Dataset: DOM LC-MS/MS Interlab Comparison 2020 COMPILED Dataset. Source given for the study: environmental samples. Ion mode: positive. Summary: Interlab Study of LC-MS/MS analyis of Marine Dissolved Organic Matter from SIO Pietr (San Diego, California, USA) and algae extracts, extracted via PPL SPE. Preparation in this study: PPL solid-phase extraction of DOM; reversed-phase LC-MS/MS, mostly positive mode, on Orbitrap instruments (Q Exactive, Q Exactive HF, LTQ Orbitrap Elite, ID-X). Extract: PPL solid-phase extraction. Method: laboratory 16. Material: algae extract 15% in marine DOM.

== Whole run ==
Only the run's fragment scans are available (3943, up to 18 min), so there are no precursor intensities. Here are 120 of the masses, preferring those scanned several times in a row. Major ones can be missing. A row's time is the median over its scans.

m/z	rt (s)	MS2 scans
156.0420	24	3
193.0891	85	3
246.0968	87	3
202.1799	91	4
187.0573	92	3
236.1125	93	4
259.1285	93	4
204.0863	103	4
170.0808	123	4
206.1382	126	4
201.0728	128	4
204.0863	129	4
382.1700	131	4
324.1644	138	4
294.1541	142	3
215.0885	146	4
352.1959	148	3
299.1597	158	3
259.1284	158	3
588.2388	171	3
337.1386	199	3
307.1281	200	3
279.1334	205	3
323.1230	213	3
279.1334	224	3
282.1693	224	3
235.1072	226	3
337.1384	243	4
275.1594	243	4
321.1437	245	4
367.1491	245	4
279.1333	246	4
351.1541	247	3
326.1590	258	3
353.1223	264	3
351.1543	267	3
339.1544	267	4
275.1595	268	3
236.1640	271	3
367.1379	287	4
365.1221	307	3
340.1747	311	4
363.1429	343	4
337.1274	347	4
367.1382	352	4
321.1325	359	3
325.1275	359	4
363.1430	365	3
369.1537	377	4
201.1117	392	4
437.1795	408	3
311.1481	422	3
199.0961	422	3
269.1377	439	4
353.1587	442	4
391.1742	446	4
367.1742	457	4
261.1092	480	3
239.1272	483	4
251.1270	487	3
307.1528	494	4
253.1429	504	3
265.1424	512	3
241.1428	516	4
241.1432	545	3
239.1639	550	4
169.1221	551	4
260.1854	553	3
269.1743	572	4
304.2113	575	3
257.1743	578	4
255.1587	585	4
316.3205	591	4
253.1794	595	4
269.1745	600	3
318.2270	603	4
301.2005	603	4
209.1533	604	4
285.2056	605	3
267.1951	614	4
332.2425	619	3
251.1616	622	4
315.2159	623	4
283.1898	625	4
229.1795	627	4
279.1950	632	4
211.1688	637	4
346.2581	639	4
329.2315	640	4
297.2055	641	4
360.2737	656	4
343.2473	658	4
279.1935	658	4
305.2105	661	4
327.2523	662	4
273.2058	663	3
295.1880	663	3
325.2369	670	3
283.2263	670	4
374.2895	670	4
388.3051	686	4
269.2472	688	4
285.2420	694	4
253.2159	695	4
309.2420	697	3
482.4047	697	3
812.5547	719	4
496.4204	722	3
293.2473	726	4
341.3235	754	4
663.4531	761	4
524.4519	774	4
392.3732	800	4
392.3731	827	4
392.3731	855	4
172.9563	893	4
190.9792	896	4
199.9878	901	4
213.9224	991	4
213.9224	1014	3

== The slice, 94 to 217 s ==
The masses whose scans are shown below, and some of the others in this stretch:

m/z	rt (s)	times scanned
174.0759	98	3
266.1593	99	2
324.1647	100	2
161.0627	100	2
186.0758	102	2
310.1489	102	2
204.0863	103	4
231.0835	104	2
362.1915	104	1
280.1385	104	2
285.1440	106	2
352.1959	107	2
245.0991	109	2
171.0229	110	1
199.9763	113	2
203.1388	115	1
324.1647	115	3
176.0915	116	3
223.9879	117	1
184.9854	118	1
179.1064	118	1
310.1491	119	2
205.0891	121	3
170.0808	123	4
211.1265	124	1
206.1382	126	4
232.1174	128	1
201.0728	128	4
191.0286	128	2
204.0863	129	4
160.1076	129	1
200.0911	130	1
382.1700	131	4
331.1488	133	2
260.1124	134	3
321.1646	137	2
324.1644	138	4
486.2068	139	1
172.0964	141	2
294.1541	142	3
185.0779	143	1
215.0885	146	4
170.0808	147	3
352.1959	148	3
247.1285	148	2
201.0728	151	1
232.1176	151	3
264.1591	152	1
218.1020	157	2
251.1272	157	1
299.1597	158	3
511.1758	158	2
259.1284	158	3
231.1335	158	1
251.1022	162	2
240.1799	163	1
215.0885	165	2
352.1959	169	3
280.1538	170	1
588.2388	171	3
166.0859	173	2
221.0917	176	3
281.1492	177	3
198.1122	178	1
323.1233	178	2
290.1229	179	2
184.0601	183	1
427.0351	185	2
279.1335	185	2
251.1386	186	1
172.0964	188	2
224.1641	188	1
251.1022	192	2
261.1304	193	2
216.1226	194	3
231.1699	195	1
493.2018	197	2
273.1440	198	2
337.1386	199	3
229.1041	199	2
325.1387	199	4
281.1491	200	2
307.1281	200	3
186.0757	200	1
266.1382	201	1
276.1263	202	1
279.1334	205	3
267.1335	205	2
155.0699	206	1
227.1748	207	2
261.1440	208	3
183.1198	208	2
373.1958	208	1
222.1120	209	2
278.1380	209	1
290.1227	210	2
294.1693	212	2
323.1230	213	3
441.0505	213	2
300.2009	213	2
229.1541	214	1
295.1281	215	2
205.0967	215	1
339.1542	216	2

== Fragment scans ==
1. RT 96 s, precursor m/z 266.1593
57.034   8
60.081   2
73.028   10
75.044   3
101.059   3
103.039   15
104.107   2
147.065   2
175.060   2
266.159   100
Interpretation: Tentative composition C11H24NO6+. A better scan would help confirm this.
Peak formulas, by exact mass: 57.034 C3H5O+; 60.081 C3H10N+; 73.028 C3H5O2+; 75.044 C3H7O2+; 101.059 C5H9O2+; 103.039 C4H7O3+; 104.107 C5H14NO+; 147.065 C6H11O4+; 266.159 C11H24NO6+ precursor

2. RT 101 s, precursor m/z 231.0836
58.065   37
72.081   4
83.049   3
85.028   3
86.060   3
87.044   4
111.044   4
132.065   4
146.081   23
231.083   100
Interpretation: Tentative composition C8H16NaO6+.

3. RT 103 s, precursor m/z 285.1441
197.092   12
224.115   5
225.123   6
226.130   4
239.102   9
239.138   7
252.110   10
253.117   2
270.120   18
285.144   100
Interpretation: [M+H]+ of C13H20N2O5, probably Palythene, CC=CNC1=C(OC)C(=NCC(=O)O)CC(O)(CO)C1. Class: Carboxylic acids and derivatives.
Peak formulas, by exact mass: 197.092 C9H13N2O3+ (C4H8O2 lost); 224.115 C11H16N2O3+•; 225.123 C11H17N2O3+ from *N=C1CC(O)(CO)CC(NC=CC)=C1OC; 226.130 C11H18N2O3+•; 239.102 C11H15N2O4+ (C2H6O lost); 239.138 C12H19N2O3+ (CH2O2 lost); 252.110 C12H16N2O4+•; 253.117 C12H17N2O4+ (CH4O lost); 270.120 C12H18N2O5+•; 285.144 C13H21N2O5+ precursor
Possible structures for C13H20N2O5 [M+H]+ (probability): Palythene, CC=CNC1=C(OC)C(=NCC(=O)O)CC(O)(CO)C1: 0.76; something else: 0.24

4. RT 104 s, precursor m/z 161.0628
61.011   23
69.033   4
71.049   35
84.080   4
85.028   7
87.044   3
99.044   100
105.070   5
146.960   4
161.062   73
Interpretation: Tentative composition C7H13O2S+.
Peak formulas, by exact mass: 61.011 C2H5S+; 69.033 C4H5O+ (C3H8OS lost); 71.049 C4H7O+ (C3H6OS lost); 85.028 C4H5O2+ (C3H8S lost); 99.044 C5H7O2+ (C2H6S lost); 161.062 C7H13O2S+ precursor
Possible structures for C7H13O2S [M]+ (probability): [(E)-4-methoxy-4-oxobut-2-enyl]-dimethylsulfanium, COC(=O)C=CC[S+](C)C: 0.10; C=C(C[S+](C)C)C(=O)OC (in silico): 0.05; CC(=O)C(=O)CC[S+](C)C (in silico): 0.04; something else: 0.81

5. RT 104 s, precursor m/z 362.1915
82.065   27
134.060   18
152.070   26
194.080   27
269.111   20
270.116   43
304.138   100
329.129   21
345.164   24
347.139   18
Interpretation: Tentative composition C15H28N3O7+.
Peak formulas, by exact mass: 82.065 C5H8N+; 134.060 C8H8NO+; 152.070 C8H10NO2+; 194.080 C10H12NO3+; 304.138 C13H22NO7+ (C2H6N2 lost); 345.164 C15H25N2O7+ (NH3 lost)

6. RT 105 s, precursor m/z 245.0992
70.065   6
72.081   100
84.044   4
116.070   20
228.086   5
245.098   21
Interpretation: Tentative composition C9H18NaO6+. Another ion of the same compound would help confirm this. Much of the strong signal is not assigned to this ion.

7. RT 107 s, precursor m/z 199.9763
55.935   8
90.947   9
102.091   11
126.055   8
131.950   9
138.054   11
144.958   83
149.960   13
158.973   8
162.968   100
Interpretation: Likely inorganic or metal-containing ion.

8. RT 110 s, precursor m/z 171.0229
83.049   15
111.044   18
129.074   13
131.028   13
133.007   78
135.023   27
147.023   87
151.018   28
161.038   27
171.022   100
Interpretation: Mass differences fit HF to 151.018. Low-mass fragments fit 111.044 C6H7O2+, 83.049 C5H7O+.

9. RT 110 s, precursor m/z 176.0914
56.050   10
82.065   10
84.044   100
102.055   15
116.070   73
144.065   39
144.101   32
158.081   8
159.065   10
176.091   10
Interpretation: [M+H]+ of C7H13NO4; best candidate, uncertain: dimethyl 2-aminopentanedioate, COC(=O)CCC(N)C(=O)OC. Class: Carboxylic acids and derivatives.
Peak formulas, by exact mass: 56.050 C3H6N+; 82.065 C5H8N+ (C2H6O4 lost); 84.044 C4H6NO+ (C3H8O3 lost); 102.055 C4H8NO2+ (C3H6O2 lost); 116.070 C5H10NO2+ (C2H4O2 lost); 144.065 C6H10NO3+ (CH4O lost); 158.081 C7H12NO3+ (H2O lost); 159.065 C7H11O4+ (NH3 lost); 176.091 C7H14NO4+ precursor
Possible structures for C7H13NO4 [M+H]+ (probability): dimethyl 2-aminopentanedioate, COC(=O)CCC(N)C(=O)OC: 0.68; something else: 0.32

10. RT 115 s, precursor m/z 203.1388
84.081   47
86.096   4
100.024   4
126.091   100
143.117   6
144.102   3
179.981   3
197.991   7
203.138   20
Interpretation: Likely formula C9H18N2O3 ([M+H]+, ion C9H19N2O3+).
Peak formulas, by exact mass: 84.081 C5H10N+; 86.096 C5H12N+; 126.091 C7H12NO+ (C2H7NO2 lost); 143.117 C7H15N2O+ (C2H4O2 lost); 203.138 C9H19N2O3+ precursor

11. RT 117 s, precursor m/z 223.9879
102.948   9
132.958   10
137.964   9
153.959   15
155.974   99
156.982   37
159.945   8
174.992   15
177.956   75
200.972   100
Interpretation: Likely inorganic or metal-containing ion.

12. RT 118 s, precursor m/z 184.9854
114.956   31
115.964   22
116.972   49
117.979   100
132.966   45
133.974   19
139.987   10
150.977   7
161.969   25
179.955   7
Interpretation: Likely inorganic or metal-containing ion.

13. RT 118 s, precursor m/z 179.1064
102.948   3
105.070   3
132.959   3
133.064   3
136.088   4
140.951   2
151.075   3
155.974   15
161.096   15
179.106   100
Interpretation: Likely formula C11H14O2 ([M+H]+, ion C11H15O2+).
Peak formulas, by exact mass: 105.070 C8H9+ (C3H6O2 lost); 133.064 C9H9O+ (C2H6O lost); 136.088 C9H12O+•; 151.075 C9H11O2+ (C2H4 lost); 161.096 C11H13O+ (H2O lost); 179.106 C11H15O2+ precursor
Possible structures for C11H14O2 [M+H]+ (probability): 5-phenylvaleric acid, O=C(O)CCCCc1ccccc1: 0.25; 4,7a-dimethyl-2,3,6,7-tetrahydroindene-1,5-dione, CC1=C2CCC(=O)C2(C)CCC1=O: 0.15; 3,3a-dimethyl-3,5,6,7-tetrahydroindene-2,4-dione, CC1C(=O)C=C2CCCC(=O)C21C: 0.11; 1,3-dimethyl-4-oxatricyclo[4.3.1.03,7]dec-8-en-2-one, CC12C=CC3C(COC3(C)C1=O)C2: 0.06; something else: 0.43

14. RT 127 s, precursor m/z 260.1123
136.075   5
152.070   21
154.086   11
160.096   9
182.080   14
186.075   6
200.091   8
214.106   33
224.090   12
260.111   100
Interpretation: Likely formula C11H17NO6 ([M+H]+, ion C11H18NO6+). Class: Carboxylic acids and derivatives.
Peak formulas, by exact mass: 136.075 C8H10NO+; 152.070 C8H10NO2+; 154.086 C8H12NO2+; 160.096 C7H14NO3+; 182.080 C9H12NO3+ (C2H6O3 lost); 186.075 C8H12NO4+ (C3H6O2 lost); 200.091 C9H14NO4+ (C2H4O2 lost); 214.106 C10H16NO4+ (CH2O2 lost); 224.090 C11H14NO4+ (2 H2O lost); 260.111 C11H18NO6+ precursor

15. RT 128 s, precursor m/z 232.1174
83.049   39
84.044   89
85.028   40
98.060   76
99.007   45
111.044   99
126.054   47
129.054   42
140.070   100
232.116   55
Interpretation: The ion is C10H18NO5+.
Peak formulas, by exact mass: 83.049 C5H7O+; 84.044 C4H6NO+; 85.028 C4H5O2+; 98.060 C5H8NO+; 99.007 C4H3O3+; 111.044 C6H7O2+; 126.054 C6H8NO2+; 129.054 C6H9O3+; 140.070 C7H10NO2+ (C3H8O3 lost); 232.116 C10H18NO5+ precursor

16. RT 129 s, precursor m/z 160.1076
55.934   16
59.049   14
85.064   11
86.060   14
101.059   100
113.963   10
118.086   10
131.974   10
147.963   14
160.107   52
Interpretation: Likely formula C6H13N3O2 ([M+H]+, ion C6H14N3O2+). Class: Carboxylic acids and derivatives.
Peak formulas, by exact mass: 59.049 C3H7O+; 85.064 C5H9O+ (CH5N3O lost); 86.060 C4H8NO+ (C2H6N2O lost); 101.059 C5H9O2+ (CH5N3 lost); 118.086 C5H12NO2+ (CH2N2 lost); 160.107 C6H14N3O2+ precursor
Possible structures for C6H13N3O2 [M+H]+ (probability): Guanidinobutyric acid methyl ester, COC(=O)CCCNC(=N)N: 0.10; something else: 0.90

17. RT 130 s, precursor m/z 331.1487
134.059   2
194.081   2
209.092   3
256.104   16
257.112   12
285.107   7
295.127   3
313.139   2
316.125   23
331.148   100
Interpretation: Likely formula C14H22N2O7 ([M+H]+, ion C14H23N2O7+).
Peak formulas, by exact mass: 134.059 C8H8NO+; 194.081 C10H12NO3+; 209.092 C10H13N2O3+; 256.104 C11H16N2O5+•; 257.112 C11H17N2O5+ (C3H6O2 lost); 285.107 C12H17N2O6+ (C2H6O lost); 313.139 C14H21N2O6+ (H2O lost); 316.125 C13H20N2O7+•; 331.148 C14H23N2O7+ precursor

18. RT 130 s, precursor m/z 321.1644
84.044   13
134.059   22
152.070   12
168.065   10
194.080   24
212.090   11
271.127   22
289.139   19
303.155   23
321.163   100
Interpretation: Likely formula C13H24N2O7 ([M+H]+, ion C13H25N2O7+).
Peak formulas, by exact mass: 84.044 C4H6NO+; 134.059 C8H8NO+; 152.070 C8H10NO2+; 168.065 C8H10NO3+; 194.080 C10H12NO3+; 271.127 C12H19N2O5+; 289.139 C12H21N2O6+ (CH4O lost); 303.155 C13H23N2O6+ (H2O lost); 321.163 C13H25N2O7+ precursor

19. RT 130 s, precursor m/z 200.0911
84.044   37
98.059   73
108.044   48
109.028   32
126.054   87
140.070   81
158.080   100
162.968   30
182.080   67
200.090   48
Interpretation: The ion is C9H14NO4+. May be an in-source fragment.
Peak formulas, by exact mass: 84.044 C4H6NO+; 98.059 C5H8NO+; 108.044 C6H6NO+ (C3H8O3 lost); 109.028 C6H5O2+ (C3H9NO2 lost); 126.054 C6H8NO2+ (C3H6O2 lost); 140.070 C7H10NO2+ (C2H4O2 lost); 158.080 C7H12NO3+ (C2H2O lost); 182.080 C9H12NO3+ (H2O lost); 200.090 C9H14NO4+ precursor

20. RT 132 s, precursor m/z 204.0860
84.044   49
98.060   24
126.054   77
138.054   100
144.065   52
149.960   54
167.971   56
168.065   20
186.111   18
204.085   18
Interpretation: The ion is C8H14NO5+.
Peak formulas, by exact mass: 84.044 C4H6NO+; 98.060 C5H8NO+; 126.054 C6H8NO2+ (C2H6O3 lost); 138.054 C7H8NO2+; 144.065 C6H10NO3+ (C2H4O2 lost); 168.065 C8H10NO3+ (2 H2O lost); 204.085 C8H14NO5+ precursor

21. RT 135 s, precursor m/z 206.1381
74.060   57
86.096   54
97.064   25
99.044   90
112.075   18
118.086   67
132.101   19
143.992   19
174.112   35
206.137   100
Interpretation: The ion is C9H20NO4+.
Peak formulas, by exact mass: 74.060 C3H8NO+; 86.096 C5H12N+; 97.064 C6H9O+; 99.044 C5H7O2+; 112.075 C6H10NO+; 118.086 C5H12NO2+ (C4H8O2 lost); 132.101 C6H14NO2+ (C3H6O2 lost); 174.112 C8H16NO3+ (CH4O lost); 206.137 C9H20NO4+ precursor

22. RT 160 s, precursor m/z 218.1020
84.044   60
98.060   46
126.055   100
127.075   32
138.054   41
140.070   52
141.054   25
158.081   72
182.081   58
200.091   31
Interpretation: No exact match. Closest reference: N-Acetyl-D-Mannosamine, CC(=O)NC(C=O)C(O)C(O)C(O)CO ([M+H-H2O]+ 204.0866), shifted by +14.0157 (+CH2). That gives C9H16NO5+. The formula is firmer than the structure.
Peak formulas, by exact mass: 84.044 C4H6NO+; 98.060 C5H8NO+; 126.055 C6H8NO2+ (C3H8O3 lost); 138.054 C7H8NO2+; 140.070 C7H10NO2+ (C2H6O3 lost); 141.054 C7H9O3+ (C2H7NO2 lost); 158.081 C7H12NO3+ (C2H4O2 lost); 182.081 C9H12NO3+ (2 H2O lost); 200.091 C9H14NO4+ (H2O lost)

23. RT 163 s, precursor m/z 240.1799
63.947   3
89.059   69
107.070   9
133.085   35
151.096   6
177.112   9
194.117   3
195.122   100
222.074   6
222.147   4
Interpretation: Likely formula C10H22O5 ([M+NH4]+, ion C10H26NO5+). Class: Organooxygen compounds.
Peak formulas, by exact mass: 89.059 C4H9O2+; 107.070 C4H11O3+; 151.096 C6H15O4+ (C4H11NO lost); 177.112 C8H17O4+; 195.122 C8H19O5+ (C2H7N lost)
Possible structures for C10H22O5 [M+NH4]+ (probability): 3,6,9,12-Tetraoxatetradecan-1-ol, CCOCCOCCOCCOCCO: 0.25; something else: 0.75

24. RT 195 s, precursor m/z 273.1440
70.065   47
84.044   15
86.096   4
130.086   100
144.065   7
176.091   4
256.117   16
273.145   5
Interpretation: Likely formula C12H20N2O5 ([M+H]+, ion C12H21N2O5+). Class: Carboxylic acids and derivatives.
Peak formulas, by exact mass: 70.065 C4H8N+; 84.044 C4H6NO+; 86.096 C5H12N+; 130.086 C6H12NO2+; 144.065 C6H10NO3+; 256.117 C12H18NO5+ (NH3 lost); 273.145 C12H21N2O5+ precursor
Possible structures for C12H20N2O5 [M+H]+ (probability): COC(=O)C(N)CCC(=O)N1CCCC1C(=O)OC (in silico): 0.17; something else: 0.83

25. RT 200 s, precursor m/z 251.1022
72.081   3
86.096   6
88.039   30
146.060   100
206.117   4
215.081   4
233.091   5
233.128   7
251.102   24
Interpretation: Likely formula C12H14N2O4 ([M+H]+, ion C12H15N2O4+).
Peak formulas, by exact mass: 88.039 C3H6NO2+; 146.060 C9H8NO+; 215.081 C12H11N2O2+ (2 H2O lost); 233.091 C12H13N2O3+ (H2O lost); 251.102 C12H15N2O4+ precursor
Possible structures for C12H14N2O4 [M+H]+ (probability): COC(=O)C(N)CC1(O)C(=O)Nc2ccccc21 (in silico): 0.10; something else: 0.90

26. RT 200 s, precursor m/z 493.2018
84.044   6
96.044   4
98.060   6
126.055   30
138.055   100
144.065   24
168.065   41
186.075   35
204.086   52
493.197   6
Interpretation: The ion is C20H33N2O12+. Class: Organooxygen compounds.
Peak formulas, by exact mass: 84.044 C4H6NO+; 98.060 C5H8NO+; 126.055 C6H8NO2+; 138.055 C7H8NO2+; 144.065 C6H10NO3+; 168.065 C8H10NO3+; 186.075 C8H12NO4+; 204.086 C8H14NO5+; 493.197 C20H33N2O12+ precursor

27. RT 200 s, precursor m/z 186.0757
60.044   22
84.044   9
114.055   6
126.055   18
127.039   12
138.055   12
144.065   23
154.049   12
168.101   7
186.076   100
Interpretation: The ion is C8H12NO4+.
Peak formulas, by exact mass: 60.044 C2H6NO+; 84.044 C4H6NO+; 114.055 C5H8NO2+ (C3H4O2 lost); 126.055 C6H8NO2+ (C2H4O2 lost); 127.039 C6H7O3+ (C2H5NO lost); 138.055 C7H8NO2+ (CH4O2 lost); 144.065 C6H10NO3+ (C2H2O lost); 154.049 C7H8NO3+ (CH4O lost); 186.076 C8H12NO4+ precursor

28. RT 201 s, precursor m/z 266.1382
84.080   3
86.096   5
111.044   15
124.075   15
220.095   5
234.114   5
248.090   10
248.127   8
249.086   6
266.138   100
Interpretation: The ion is C14H20NO4+.
Peak formulas, by exact mass: 84.080 C5H10N+; 86.096 C5H12N+; 111.044 C6H7O2+; 124.075 C7H10NO+; 248.127 C14H18NO3+ (H2O lost); 266.138 C14H20NO4+ precursor

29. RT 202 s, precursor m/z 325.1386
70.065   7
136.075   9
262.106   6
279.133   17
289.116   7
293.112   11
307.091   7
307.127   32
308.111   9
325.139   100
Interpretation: Likely formula C15H20N2O6 ([M+H]+, ion C15H21N2O6+).
Peak formulas, by exact mass: 70.065 C4H8N+; 136.075 C8H10NO+; 262.106 C14H16NO4+ (CH5NO2 lost); 279.133 C14H19N2O4+ (CH2O2 lost); 293.112 C14H17N2O5+ (CH4O lost); 307.127 C15H19N2O5+ (H2O lost); 325.139 C15H21N2O6+ precursor
Possible structures for C15H20N2O6 [M+H]+ (probability): NC(CCCC(=O)NC(Cc1ccc(O)cc1)C(=O)O)C(=O)O (in silico): 0.13; something else: 0.87

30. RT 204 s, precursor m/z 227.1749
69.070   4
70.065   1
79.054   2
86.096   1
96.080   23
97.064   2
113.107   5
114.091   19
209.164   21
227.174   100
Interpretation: The ion is C12H23N2O2+.
Peak formulas, by exact mass: 69.070 C5H9+; 70.065 C4H8N+; 79.054 C6H7+; 86.096 C5H12N+; 96.080 C6H10N+; 97.064 C6H9O+; 113.107 C6H13N2+; 114.091 C6H12NO+; 209.164 C12H21N2O+ (H2O lost); 227.174 C12H23N2O2+ precursor

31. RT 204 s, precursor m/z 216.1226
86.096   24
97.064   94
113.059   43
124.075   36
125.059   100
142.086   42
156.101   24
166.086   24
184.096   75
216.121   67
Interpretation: The ion is C10H18NO4+.
Peak formulas, by exact mass: 86.096 C5H12N+; 97.064 C6H9O+; 113.059 C6H9O2+; 124.075 C7H10NO+ (C3H8O3 lost); 125.059 C7H9O2+ (C3H9NO2 lost); 142.086 C7H12NO2+ (C3H6O2 lost); 156.101 C8H14NO2+ (C2H4O2 lost); 166.086 C9H12NO2+; 184.096 C9H14NO3+ (CH4O lost); 216.121 C10H18NO4+ precursor

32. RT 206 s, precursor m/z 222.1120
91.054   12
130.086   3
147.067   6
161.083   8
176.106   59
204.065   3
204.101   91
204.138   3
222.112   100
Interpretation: The ion is C12H16NO3+.
Peak formulas, by exact mass: 91.054 C7H7+; 176.106 C11H14NO+ (CH2O2 lost); 204.101 C12H14NO2+ (H2O lost); 222.112 C12H16NO3+ precursor

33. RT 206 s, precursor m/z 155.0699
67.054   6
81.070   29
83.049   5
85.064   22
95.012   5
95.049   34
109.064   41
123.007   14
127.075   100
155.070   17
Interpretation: The ion is C8H11O3+.
Peak formulas, by exact mass: 67.054 C5H7+ (C3H4O3 lost); 81.070 C6H9+ (C2H2O3 lost); 83.049 C5H7O+ (C3H4O2 lost); 85.064 C5H9O+ (C3H2O2 lost); 95.012 C5H3O2+ (C3H8O lost); 95.049 C6H7O+ (C2H4O2 lost); 109.064 C7H9O+ (CH2O2 lost); 127.075 C7H11O2+ (CO lost); 155.070 C8H11O3+ precursor

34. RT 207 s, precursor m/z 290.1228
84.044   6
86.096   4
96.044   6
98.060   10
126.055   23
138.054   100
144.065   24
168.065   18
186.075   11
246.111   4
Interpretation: The ion is C12H20NO7+. Class: Organooxygen compounds.
Peak formulas, by exact mass: 84.044 C4H6NO+; 96.044 C5H6NO+; 98.060 C5H8NO+; 126.055 C6H8NO2+; 138.054 C7H8NO2+; 144.065 C6H10NO3+; 168.065 C8H10NO3+; 186.075 C8H12NO4+

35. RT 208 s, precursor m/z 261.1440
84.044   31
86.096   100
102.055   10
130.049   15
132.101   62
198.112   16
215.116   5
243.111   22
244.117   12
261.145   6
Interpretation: Likely formula C11H20N2O5 ([M+H]+, ion C11H21N2O5+). Class: Carboxylic acids and derivatives.
Peak formulas, by exact mass: 84.044 C4H6NO+; 86.096 C5H12N+; 102.055 C4H8NO2+; 130.049 C5H8NO3+; 132.101 C6H14NO2+; 198.112 C10H16NO3+ (CH5NO2 lost); 244.117 C11H18NO5+ (NH3 lost); 261.145 C11H21N2O5+ precursor

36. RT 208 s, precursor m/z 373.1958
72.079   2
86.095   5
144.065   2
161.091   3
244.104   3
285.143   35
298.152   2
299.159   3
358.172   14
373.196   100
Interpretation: Likely formula C17H28N2O7 ([M+H]+, ion C17H29N2O7+). Class: Carboxylic acids and derivatives.
Peak formulas, by exact mass: 144.065 C6H10NO3+; 161.091 C6H13N2O3+; 285.143 C13H21N2O5+ (C4H8O2 lost); 299.159 C14H23N2O5+ (C3H6O2 lost); 358.172 C16H26N2O7+•; 373.196 C17H29N2O7+ precursor

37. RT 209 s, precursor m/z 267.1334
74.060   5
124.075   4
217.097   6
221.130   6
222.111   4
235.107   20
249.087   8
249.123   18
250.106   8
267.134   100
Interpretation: The ion is C13H19N2O4+.
Peak formulas, by exact mass: 74.060 C3H8NO+; 124.075 C7H10NO+; 217.097 C12H13N2O2+; 222.111 C12H16NO3+ (CH3NO lost); 235.107 C12H15N2O3+ (CH4O lost); 249.123 C13H17N2O3+ (H2O lost); 267.134 C13H19N2O4+ precursor

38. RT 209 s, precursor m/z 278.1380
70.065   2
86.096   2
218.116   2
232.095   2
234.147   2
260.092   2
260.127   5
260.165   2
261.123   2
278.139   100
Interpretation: The ion is C15H20NO4+.
Peak formulas, by exact mass: 70.065 C4H8N+; 86.096 C5H12N+; 260.127 C15H18NO3+ (H2O lost); 278.139 C15H20NO4+ precursor

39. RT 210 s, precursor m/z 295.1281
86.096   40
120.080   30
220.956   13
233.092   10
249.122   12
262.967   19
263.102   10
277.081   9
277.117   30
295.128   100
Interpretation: Likely formula C14H18N2O5 ([M+H]+, ion C14H19N2O5+).
Peak formulas, by exact mass: 86.096 C5H12N+; 120.080 C8H10N+; 233.092 C12H13N2O3+ (C2H6O2 lost); 249.122 C13H17N2O3+ (CH2O2 lost); 263.102 C13H15N2O4+ (CH4O lost); 277.117 C14H17N2O4+ (H2O lost); 295.128 C14H19N2O5+ precursor
Possible structures for C14H18N2O5 [M+H]+ (probability): NC(=O)CCC(NC(Cc1ccccc1)C(=O)O)C(=O)O: 0.13; Aspartame, COC(=O)C(Cc1ccccc1)NC(=O)C(N)CC(=O)O: 0.07; something else: 0.80

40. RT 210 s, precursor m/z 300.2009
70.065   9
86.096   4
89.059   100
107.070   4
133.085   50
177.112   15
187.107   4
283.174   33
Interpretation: Hexaethylene glycol, OCCOCCOCCOCCOCCOCCO; C12H26O7, [M+NH4]+. No standard was run. Class: Organooxygen compounds.
Peak formulas, by exact mass: 89.059 C4H9O2+ from *CCOCCO; 107.070 C4H11O3+ from *OCCOCCO; 133.085 C6H13O3+ from *CCOCCOCCO; 283.174 C12H27O7+ (NH3 lost)
Possible structures for C12H26O7 [M+NH4]+ (probability): Hexaethylene glycol, OCCOCCOCCOCCOCCOCCO: 0.93; something else: 0.07

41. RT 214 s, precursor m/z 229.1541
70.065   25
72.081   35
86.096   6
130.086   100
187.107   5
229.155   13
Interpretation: Likely formula C11H20N2O3 ([M+H]+, ion C11H21N2O3+). Class: Carboxylic acids and derivatives.
Peak formulas, by exact mass: 70.065 C4H8N+; 72.081 C4H10N+; 86.096 C5H12N+; 130.086 C6H12NO2+ (C5H9NO lost); 187.107 C8H15N2O3+ (C3H6 lost); 229.155 C11H21N2O3+ precursor

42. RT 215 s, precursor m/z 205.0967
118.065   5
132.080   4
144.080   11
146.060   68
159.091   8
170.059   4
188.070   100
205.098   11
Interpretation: Putatively Tryptophan (C11H12N2O2, [M+H]+): NC(Cc1c[nH]c2ccccc12)C(=O)O Ambiguous: O=C(O)CNCc1c[nH]c2ccccc12 fits too. (Indoles and derivatives).
Peak formulas, by exact mass: 118.065 C8H8N+ (C3H5NO2 lost); 132.080 C9H10N+ (C2H3NO2 lost); 144.080 C10H10N+ (CH3NO2 lost); 146.060 C9H8NO+ (C2H5NO lost); 159.091 C10H11N2+ (CH2O2 lost); 170.059 C11H8NO+ (H2O + NH3 lost); 188.070 C11H10NO2+ (NH3 lost); 205.098 C11H13N2O2+ precursor

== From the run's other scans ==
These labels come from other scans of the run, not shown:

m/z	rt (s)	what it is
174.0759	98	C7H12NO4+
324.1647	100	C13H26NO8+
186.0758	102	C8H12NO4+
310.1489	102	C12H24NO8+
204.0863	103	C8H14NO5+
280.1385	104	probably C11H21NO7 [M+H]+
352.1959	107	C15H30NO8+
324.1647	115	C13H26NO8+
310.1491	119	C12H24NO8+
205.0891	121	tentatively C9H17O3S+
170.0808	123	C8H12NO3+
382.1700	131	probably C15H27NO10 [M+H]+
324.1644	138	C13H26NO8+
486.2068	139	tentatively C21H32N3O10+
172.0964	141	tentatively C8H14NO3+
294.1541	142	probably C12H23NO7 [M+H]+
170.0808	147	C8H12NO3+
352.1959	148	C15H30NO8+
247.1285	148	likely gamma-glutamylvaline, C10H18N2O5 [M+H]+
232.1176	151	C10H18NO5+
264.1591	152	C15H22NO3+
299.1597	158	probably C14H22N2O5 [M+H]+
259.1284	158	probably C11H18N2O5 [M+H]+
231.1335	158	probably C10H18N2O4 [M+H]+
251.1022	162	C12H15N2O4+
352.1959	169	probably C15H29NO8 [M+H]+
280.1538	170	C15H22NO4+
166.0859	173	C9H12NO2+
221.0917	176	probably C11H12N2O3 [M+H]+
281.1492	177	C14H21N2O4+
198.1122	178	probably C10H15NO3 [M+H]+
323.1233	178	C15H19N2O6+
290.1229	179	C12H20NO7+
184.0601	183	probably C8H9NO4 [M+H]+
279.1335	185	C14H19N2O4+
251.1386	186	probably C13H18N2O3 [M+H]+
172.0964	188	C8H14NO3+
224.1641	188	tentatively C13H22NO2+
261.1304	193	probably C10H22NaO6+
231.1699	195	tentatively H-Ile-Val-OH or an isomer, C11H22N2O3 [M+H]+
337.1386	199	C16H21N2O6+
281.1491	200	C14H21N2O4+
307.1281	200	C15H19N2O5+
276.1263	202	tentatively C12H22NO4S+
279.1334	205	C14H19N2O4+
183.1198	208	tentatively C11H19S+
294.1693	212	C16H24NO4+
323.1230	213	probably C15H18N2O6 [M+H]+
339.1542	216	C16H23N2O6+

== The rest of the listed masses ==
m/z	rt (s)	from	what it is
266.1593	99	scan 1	tentatively C11H24NO6+
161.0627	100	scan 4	tentatively C7H13O2S+
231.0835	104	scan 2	tentatively C8H16NaO6+
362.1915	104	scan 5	tentatively C15H28N3O7+
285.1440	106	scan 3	likely Palythene, C13H20N2O5 [M+H]+
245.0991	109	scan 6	tentatively C9H18NaO6+ (the spectrum may be mixed)
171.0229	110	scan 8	unknown
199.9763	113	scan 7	probably an inorganic or metal-containing ion
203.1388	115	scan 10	probably C9H18N2O3 [M+H]+
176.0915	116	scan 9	tentatively dimethyl 2-aminopentanedioate, C7H13NO4 [M+H]+
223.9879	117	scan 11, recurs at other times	probably an inorganic or metal-containing ion (perhaps background, or a peak's tail)
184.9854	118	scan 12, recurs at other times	probably an inorganic or metal-containing ion (perhaps background, or a peak's tail)
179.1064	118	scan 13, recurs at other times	probably C11H14O2 [M+H]+ (perhaps background, or a peak's tail)
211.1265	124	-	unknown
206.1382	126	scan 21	C9H20NO4+
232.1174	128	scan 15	C10H18NO5+
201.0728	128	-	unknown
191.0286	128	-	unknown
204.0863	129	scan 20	C8H14NO5+
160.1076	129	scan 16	probably C6H13N3O2 [M+H]+
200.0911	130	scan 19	C9H14NO4+
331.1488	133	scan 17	probably C14H22N2O7 [M+H]+
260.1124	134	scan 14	probably C11H17NO6 [M+H]+
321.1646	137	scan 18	probably C13H24N2O7 [M+H]+
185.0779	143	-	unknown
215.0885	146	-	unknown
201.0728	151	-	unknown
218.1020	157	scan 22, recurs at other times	C9H16NO5+ (perhaps background, or a peak's tail)
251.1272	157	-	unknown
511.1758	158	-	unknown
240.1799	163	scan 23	probably C10H22O5 [M+NH4]+
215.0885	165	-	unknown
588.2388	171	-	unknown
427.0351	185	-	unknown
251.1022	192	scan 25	probably C12H14N2O4 [M+H]+
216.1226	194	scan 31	C10H18NO4+
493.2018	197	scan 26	C20H33N2O12+
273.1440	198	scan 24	probably C12H20N2O5 [M+H]+
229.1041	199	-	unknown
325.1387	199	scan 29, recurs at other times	probably C15H20N2O6 [M+H]+ (perhaps background, or a peak's tail)
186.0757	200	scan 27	C8H12NO4+
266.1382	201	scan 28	C14H20NO4+
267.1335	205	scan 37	C13H19N2O4+
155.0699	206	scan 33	C8H11O3+
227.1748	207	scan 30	C12H23N2O2+
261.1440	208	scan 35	probably C11H20N2O5 [M+H]+
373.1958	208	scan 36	probably C17H28N2O7 [M+H]+
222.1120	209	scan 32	C12H16NO3+
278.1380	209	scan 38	C15H20NO4+
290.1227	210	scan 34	C12H20NO7+
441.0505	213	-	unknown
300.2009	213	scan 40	Hexaethylene glycol, C12H26O7 [M+NH4]+, usually a lab contaminant
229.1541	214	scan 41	probably C11H20N2O3 [M+H]+
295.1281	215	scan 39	probably C14H18N2O5 [M+H]+
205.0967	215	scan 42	putatively Tryptophan or an isomer, C11H12N2O2 [M+H]+